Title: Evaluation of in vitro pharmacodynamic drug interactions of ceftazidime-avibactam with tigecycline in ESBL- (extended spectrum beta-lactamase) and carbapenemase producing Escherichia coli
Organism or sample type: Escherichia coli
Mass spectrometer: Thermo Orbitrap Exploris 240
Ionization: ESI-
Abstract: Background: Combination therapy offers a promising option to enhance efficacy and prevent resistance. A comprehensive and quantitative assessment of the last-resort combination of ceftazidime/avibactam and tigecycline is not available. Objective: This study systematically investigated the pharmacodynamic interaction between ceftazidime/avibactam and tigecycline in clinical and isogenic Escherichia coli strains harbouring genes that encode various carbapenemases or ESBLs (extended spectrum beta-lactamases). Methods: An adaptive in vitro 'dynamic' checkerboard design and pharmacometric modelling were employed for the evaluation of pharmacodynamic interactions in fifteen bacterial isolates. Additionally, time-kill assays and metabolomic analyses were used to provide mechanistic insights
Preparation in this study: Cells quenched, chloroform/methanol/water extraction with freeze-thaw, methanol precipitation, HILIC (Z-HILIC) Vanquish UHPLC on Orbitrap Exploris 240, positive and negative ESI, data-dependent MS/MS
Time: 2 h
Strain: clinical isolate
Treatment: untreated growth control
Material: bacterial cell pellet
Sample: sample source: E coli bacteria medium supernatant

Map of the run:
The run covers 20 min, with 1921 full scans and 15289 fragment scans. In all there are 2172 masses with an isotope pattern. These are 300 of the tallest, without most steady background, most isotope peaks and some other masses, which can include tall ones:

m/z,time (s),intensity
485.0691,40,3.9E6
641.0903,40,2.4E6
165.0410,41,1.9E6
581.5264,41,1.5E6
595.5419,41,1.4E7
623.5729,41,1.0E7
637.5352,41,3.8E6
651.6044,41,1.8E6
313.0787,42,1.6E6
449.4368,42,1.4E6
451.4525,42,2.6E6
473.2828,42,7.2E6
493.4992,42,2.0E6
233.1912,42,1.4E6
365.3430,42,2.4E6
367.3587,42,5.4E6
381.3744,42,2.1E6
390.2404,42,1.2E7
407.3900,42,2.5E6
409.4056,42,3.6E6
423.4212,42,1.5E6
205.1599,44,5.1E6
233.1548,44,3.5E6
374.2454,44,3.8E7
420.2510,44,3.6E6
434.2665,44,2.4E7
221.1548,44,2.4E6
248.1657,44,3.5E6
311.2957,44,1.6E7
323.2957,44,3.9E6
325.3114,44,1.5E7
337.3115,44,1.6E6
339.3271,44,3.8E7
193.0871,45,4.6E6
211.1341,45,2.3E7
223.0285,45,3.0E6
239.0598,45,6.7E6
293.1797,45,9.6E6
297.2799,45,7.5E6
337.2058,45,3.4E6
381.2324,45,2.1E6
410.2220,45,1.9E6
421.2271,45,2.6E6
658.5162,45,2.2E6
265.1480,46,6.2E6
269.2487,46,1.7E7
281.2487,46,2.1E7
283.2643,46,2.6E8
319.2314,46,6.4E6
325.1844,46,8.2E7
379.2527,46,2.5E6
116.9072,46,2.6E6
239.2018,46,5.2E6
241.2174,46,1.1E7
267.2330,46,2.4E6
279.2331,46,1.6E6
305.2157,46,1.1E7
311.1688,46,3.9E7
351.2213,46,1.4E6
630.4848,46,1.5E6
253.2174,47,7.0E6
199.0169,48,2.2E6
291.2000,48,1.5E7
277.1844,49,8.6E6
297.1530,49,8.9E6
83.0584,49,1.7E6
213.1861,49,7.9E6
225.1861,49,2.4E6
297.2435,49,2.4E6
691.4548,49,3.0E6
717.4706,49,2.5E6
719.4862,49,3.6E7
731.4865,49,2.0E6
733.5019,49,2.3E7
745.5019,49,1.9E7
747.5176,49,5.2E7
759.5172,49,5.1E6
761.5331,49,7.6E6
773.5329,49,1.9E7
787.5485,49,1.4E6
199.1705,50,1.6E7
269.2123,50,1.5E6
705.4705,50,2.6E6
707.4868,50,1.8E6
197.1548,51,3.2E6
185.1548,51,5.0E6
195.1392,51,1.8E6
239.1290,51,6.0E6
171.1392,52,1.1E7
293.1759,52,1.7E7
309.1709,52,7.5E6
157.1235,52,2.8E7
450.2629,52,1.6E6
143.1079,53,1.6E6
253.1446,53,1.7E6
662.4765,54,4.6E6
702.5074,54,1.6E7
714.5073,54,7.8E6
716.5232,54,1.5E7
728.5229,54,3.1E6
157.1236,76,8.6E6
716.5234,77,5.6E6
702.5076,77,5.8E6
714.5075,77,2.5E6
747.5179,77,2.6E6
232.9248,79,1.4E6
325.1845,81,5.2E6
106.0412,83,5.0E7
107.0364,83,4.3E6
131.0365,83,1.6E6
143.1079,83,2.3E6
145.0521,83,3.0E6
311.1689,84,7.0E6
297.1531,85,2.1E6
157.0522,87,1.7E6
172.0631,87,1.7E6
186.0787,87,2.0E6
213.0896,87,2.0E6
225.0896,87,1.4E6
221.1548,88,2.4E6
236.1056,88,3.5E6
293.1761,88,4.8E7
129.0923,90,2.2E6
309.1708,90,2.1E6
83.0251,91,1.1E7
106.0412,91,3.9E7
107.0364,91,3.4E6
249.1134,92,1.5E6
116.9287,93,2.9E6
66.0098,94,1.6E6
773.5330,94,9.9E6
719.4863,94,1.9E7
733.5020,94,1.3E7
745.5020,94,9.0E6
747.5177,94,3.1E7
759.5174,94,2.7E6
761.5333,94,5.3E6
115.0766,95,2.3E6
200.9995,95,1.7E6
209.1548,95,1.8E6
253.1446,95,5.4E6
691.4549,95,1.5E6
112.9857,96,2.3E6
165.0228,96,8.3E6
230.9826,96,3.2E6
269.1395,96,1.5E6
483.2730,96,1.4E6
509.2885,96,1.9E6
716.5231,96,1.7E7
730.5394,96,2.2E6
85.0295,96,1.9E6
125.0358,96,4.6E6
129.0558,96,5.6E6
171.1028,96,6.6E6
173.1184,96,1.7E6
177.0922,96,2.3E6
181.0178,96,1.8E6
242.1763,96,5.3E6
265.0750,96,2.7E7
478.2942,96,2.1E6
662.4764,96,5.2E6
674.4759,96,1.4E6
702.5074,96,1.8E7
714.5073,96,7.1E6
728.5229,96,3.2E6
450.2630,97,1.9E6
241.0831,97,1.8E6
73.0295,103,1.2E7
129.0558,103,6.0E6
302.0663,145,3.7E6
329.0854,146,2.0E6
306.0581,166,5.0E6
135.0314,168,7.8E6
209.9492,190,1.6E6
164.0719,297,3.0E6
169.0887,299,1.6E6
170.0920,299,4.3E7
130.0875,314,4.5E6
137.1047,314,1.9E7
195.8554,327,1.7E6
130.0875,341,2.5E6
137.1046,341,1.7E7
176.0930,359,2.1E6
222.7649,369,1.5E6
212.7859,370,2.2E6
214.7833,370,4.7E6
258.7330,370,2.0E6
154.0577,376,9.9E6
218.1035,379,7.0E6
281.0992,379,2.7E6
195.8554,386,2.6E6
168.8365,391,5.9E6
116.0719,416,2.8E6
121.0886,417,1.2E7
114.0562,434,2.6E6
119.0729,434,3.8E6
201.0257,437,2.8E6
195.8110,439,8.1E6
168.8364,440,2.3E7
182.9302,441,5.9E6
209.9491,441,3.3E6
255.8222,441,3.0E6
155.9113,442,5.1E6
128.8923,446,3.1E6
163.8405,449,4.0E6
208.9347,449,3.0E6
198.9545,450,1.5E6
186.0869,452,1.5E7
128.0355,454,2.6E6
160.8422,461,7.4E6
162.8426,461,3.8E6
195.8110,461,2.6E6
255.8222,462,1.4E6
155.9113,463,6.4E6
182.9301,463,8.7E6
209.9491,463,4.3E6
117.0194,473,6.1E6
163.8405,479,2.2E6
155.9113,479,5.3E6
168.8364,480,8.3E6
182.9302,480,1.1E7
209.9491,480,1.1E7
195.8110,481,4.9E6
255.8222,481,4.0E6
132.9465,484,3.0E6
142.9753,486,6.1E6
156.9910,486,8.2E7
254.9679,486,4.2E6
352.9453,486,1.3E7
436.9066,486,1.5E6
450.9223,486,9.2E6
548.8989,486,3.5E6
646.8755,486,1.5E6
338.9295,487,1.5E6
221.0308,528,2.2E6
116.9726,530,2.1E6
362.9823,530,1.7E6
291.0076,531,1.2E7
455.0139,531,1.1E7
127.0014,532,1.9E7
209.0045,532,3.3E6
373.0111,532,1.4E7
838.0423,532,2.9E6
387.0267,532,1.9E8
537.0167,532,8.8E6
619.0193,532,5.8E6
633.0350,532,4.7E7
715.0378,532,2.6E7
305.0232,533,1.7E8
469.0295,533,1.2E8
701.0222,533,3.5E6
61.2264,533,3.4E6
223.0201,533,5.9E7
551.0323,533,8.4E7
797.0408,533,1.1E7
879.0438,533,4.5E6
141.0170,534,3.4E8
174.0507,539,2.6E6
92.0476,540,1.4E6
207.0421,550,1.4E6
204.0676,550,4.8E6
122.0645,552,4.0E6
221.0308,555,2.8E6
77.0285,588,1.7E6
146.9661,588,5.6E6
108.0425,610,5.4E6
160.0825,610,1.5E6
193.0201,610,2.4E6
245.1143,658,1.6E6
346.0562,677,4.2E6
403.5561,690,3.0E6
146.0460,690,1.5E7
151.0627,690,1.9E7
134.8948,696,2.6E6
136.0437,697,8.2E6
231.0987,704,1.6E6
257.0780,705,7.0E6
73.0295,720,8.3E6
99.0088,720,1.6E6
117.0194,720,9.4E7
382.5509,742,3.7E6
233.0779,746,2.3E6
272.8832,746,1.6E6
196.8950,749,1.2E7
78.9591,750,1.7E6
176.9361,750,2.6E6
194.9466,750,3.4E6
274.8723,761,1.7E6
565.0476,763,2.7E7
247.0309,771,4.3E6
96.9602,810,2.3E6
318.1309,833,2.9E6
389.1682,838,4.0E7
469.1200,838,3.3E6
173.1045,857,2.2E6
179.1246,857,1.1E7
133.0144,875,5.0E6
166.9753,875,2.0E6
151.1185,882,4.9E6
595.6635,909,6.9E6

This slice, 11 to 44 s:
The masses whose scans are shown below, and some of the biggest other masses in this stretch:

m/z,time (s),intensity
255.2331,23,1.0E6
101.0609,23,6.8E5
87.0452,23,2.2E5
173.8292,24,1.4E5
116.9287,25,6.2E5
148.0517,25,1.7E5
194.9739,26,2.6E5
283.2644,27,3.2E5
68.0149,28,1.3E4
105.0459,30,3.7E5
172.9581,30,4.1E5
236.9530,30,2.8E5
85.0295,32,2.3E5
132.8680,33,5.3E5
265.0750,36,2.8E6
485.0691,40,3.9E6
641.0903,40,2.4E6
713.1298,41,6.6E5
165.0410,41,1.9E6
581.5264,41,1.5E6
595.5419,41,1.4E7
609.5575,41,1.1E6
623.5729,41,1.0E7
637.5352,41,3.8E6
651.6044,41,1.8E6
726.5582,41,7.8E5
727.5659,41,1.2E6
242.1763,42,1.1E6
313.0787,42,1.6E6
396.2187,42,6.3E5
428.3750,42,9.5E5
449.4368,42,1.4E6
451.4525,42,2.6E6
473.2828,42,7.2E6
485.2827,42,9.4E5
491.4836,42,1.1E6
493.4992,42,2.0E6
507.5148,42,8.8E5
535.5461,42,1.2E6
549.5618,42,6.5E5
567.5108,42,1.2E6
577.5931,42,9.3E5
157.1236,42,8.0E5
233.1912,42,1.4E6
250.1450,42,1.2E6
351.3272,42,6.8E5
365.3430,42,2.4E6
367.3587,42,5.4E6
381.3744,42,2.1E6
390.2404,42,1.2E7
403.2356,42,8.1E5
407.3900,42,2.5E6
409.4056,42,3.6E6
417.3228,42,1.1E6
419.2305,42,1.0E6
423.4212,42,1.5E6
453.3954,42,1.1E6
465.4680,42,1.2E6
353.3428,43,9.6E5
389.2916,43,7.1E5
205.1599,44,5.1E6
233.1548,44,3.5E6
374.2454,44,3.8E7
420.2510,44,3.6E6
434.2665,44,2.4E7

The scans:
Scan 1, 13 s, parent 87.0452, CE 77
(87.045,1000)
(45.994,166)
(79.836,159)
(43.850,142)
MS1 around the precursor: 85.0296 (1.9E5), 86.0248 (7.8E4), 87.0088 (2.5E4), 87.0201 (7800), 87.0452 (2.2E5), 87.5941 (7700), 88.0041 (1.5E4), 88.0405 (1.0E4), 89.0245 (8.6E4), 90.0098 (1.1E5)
Best ion formula, uncertain: C4H7O2-. This scan alone may not settle the call.

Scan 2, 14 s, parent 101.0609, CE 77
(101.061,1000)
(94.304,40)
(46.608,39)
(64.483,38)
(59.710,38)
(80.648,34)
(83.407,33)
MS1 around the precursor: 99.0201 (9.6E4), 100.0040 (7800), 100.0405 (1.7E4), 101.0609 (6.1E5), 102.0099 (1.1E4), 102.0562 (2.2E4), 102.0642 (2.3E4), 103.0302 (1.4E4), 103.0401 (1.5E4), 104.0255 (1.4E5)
Best ion formula, uncertain: C5H9O2-. This scan alone may not settle the call.

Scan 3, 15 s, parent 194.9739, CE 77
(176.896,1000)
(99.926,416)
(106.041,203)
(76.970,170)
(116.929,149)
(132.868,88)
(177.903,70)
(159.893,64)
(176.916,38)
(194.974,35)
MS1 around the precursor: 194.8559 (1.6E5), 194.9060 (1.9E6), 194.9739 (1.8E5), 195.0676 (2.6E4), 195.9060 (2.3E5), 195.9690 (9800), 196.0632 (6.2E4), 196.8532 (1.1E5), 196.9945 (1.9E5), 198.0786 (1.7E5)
Likely inorganic or metal-containing ion. The spectrum may be mixed.

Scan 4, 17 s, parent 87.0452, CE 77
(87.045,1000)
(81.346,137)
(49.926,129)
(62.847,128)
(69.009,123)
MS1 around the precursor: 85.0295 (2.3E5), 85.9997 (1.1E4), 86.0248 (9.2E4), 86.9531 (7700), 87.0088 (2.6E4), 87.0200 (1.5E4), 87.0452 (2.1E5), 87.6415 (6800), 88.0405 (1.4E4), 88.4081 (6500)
Best ion formula, uncertain: C4H7O2-. This scan alone may not settle the call.

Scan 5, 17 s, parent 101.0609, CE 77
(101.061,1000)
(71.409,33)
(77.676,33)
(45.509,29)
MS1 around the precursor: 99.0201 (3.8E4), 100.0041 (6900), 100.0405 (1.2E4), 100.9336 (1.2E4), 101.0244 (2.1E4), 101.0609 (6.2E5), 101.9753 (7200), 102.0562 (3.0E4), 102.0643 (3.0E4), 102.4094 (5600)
Composition C5H9O2-; not identified further. This scan alone may not settle the call.

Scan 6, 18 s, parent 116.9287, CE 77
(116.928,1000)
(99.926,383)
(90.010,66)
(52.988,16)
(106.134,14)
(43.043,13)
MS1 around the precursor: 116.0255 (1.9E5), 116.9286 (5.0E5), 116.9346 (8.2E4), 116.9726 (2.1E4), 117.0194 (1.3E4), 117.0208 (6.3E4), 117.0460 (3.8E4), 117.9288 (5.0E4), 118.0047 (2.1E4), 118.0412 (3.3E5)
Likely inorganic or metal-containing ion.

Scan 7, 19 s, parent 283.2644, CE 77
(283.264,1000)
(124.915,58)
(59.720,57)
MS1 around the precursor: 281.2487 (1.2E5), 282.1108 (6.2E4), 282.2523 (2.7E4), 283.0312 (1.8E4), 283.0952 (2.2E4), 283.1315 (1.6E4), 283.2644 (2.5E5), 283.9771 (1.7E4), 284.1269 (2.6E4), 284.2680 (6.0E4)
Best ion formula, uncertain: C18H35O2-. This scan alone may not settle the call.

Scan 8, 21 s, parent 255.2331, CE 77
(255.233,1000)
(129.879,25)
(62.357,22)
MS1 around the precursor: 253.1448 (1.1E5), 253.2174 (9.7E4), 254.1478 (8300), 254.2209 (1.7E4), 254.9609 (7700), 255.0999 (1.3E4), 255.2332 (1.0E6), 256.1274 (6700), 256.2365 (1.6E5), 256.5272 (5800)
Composition C16H31O2-; not identified further. This scan alone may not settle the call.

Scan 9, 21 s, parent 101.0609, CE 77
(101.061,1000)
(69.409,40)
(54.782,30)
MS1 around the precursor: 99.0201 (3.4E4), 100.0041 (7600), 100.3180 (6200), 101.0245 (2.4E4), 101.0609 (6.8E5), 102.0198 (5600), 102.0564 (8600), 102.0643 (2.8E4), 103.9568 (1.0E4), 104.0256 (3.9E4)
Composition C5H9O2-; not identified further. This scan alone may not settle the call.

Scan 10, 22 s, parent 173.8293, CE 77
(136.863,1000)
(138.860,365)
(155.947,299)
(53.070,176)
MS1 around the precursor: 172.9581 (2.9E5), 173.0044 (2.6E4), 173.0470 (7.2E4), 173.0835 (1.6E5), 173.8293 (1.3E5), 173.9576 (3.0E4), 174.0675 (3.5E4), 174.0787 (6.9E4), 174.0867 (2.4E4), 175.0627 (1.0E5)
Likely inorganic or metal-containing ion. The spectrum may be mixed.

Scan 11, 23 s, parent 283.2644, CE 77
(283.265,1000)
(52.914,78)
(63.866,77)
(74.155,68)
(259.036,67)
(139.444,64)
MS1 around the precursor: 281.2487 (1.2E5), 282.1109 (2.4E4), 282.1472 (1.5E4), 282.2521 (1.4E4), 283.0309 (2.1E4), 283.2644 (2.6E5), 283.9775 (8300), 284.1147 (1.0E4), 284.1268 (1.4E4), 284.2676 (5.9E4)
Composition C18H35O2-; not identified further. This scan alone may not settle the call.

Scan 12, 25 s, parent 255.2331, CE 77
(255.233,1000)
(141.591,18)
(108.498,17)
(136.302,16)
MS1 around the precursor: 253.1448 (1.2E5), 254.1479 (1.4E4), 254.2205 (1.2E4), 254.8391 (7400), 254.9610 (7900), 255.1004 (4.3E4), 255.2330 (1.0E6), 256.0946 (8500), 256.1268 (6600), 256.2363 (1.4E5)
Composition C16H31O2-; not identified further. This scan alone may not settle the call.

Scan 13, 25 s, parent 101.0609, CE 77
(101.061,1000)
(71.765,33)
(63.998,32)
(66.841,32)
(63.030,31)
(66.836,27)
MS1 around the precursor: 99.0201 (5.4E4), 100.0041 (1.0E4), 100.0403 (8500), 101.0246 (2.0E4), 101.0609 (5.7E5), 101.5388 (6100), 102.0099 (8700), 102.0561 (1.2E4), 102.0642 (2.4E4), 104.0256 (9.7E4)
Composition C5H9O2-; not identified further. This scan alone may not settle the call.

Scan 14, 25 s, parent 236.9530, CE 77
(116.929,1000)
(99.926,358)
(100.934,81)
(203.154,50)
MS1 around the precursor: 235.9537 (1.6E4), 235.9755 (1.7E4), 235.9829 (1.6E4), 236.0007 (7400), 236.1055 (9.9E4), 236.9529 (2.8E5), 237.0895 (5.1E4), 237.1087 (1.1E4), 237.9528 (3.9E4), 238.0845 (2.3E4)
Likely inorganic or metal-containing ion. This scan alone may not settle the call.

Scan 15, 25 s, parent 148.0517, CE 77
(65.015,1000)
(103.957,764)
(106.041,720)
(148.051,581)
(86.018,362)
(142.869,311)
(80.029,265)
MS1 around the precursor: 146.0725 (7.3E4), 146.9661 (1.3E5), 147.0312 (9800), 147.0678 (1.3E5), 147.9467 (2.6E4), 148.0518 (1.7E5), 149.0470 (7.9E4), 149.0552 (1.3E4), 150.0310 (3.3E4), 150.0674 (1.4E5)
Ion C7H6N3O-, likely [M-H]- of C7H7N3O; structure open. This scan alone may not settle the call.
Assigned peaks:
- 65.015 = C3HN2- (C4H5NO lost)
- 106.041 = C5H4N3- (C2H2O lost)
- 148.051 = C7H6N3O- precursor

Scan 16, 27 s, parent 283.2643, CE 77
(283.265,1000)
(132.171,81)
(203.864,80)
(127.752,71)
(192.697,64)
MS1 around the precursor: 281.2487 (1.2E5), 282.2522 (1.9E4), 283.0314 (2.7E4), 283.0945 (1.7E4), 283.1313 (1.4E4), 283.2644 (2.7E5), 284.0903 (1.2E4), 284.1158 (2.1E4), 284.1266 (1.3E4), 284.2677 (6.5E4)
Best ion formula, uncertain: C18H35O2-. This scan alone may not settle the call.

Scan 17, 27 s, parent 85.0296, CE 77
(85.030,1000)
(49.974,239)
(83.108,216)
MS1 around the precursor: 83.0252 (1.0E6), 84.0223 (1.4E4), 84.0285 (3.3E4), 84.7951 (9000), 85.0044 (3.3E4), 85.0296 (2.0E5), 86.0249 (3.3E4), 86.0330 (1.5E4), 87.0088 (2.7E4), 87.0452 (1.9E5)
Composition C4H5O2-; not identified further. This scan alone may not settle the call.

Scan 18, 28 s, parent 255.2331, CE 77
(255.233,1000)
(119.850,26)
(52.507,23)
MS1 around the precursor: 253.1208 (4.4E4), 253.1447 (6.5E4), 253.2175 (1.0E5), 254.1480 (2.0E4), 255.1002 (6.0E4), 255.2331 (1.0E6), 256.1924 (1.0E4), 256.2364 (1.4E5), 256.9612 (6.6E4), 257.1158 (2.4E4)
Best ion formula, uncertain: C16H31O2-. This scan alone may not settle the call.

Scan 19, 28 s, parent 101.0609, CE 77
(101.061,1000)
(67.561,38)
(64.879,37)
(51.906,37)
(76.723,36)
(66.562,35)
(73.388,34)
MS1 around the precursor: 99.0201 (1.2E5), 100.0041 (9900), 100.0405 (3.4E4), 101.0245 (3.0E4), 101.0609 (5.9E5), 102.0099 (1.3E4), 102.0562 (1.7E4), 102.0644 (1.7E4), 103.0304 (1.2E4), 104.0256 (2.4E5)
Composition C5H9O2-; not identified further. This scan alone may not settle the call.

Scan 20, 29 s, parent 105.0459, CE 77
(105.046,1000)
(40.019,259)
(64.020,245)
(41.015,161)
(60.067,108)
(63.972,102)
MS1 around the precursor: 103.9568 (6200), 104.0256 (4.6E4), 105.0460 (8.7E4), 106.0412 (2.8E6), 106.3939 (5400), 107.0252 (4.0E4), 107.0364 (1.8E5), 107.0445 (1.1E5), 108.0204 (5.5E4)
Ion C6H5N2-, likely [M-H]- of C6H6N2; structure open.
Assigned peaks:
- 40.019 = C2H2N- (C4H3N lost)
- 64.020 = C4H2N- (C2H3N lost)
- 105.046 = C6H5N2- precursor

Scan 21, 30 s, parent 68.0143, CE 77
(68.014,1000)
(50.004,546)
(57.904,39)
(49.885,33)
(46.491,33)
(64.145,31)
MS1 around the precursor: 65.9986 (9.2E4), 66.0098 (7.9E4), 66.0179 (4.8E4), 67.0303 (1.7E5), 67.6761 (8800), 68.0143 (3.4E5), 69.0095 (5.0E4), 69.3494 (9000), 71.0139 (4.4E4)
Ion C3H2NO-, likely [M-H]- of C3H3NO; structure open.
Assigned peaks:
- 50.004 = C3N- (H2O lost)
- 68.014 = C3H2NO- precursor

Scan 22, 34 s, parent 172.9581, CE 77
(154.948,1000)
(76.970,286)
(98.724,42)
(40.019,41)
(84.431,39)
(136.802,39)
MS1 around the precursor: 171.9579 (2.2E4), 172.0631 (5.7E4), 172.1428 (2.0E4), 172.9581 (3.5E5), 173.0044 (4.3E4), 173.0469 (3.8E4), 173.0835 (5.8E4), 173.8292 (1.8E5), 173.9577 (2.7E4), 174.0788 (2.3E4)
Best ion formula, uncertain: C2H5O5S2-. This scan alone may not settle the call.
Assigned peaks:
- 76.970 = CHO2S- (CH4O3S lost)
- 154.948 = C2H3O4S2- (H2O lost)

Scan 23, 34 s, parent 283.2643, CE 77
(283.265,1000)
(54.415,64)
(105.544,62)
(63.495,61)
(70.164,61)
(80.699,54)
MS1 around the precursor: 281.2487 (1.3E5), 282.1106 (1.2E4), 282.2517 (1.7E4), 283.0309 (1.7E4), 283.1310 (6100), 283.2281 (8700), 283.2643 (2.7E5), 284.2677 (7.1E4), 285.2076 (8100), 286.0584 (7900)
Best ion formula, uncertain: C18H35O2-. This scan alone may not settle the call.

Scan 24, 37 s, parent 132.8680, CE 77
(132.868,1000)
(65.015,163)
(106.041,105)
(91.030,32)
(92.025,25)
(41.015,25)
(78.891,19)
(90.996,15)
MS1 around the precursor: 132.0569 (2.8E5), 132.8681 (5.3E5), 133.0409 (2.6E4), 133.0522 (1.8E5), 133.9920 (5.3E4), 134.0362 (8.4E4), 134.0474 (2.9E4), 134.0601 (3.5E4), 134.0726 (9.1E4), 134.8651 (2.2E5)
Unknown.

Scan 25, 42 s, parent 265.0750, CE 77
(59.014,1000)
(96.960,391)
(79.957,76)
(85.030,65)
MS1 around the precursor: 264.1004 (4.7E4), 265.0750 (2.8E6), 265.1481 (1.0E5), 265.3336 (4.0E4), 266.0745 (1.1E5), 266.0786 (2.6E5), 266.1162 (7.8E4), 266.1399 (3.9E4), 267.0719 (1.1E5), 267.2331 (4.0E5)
Best ion formula, uncertain: C10H17O6S-. This scan alone may not settle the call.
Assigned peaks:
- 59.014 = C2H3O2-
- 85.030 = C4H5O2-
- 96.960 = HO4S-

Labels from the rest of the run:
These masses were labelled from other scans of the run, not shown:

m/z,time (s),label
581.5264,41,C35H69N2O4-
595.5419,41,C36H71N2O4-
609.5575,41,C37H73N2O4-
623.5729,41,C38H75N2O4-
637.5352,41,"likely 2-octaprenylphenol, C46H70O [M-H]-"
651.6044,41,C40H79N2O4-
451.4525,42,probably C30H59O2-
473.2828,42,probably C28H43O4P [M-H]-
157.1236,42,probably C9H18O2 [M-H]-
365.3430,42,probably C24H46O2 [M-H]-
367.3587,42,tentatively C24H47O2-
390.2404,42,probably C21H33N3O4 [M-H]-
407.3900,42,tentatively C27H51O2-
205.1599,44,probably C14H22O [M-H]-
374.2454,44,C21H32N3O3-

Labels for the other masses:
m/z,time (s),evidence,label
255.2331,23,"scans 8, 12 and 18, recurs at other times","probably C16H31O2- (perhaps background, or a peak's tail)"
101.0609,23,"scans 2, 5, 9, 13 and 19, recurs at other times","tentatively C5H9O2- (perhaps background, or a peak's tail)"
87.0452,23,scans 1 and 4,tentatively C4H7O2-
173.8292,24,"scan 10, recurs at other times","probably an inorganic or metal-containing ion (perhaps background, or a peak's tail)"
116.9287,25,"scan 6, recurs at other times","probably an inorganic or metal-containing ion (perhaps background, or a peak's tail)"
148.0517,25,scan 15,probably C7H7N3O [M-H]-
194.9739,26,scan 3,probably an inorganic or metal-containing ion
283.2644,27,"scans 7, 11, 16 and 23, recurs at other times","tentatively C18H35O2- (perhaps background, or a peak's tail)"
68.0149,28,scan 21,probably C3H3NO [M-H]-
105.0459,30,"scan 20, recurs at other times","probably C6H6N2 [M-H]- (perhaps background, or a peak's tail)"
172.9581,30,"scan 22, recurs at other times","tentatively C2H5O5S2- (perhaps background, or a peak's tail)"
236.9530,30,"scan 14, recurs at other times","probably an inorganic or metal-containing ion (perhaps background, or a peak's tail)"
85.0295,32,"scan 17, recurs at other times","probably C4H5O2- (perhaps background, or a peak's tail)"
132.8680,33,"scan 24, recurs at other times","unassigned (perhaps background, or a peak's tail)"
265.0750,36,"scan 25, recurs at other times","tentatively C10H17O6S- (perhaps background, or a peak's tail)"
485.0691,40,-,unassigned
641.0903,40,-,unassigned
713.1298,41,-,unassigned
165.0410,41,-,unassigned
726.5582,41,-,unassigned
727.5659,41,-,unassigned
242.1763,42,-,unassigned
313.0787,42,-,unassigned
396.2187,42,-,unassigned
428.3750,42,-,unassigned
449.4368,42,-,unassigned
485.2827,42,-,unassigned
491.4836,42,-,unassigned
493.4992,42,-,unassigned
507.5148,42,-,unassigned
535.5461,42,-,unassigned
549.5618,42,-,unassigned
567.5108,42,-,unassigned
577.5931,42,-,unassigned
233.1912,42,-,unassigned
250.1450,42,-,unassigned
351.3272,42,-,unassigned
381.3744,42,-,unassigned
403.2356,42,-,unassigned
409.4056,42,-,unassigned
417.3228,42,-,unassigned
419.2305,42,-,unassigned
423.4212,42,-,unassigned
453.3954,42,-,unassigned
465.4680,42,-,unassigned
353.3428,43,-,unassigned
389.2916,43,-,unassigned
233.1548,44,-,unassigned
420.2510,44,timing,probably [M+HCOO]- of the molecule that gives 374.2454 (C21H33N3O3)
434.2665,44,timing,probably [M+CH3COO]- of the molecule that gives 374.2454 (C21H33N3O3)

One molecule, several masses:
- At 44 s, 3 masses probably come from one molecule, C21H33N3O3: 374.2454 [M-H]-, 420.2510 [M+HCOO]- and 434.2665 [M+CH3COO]-.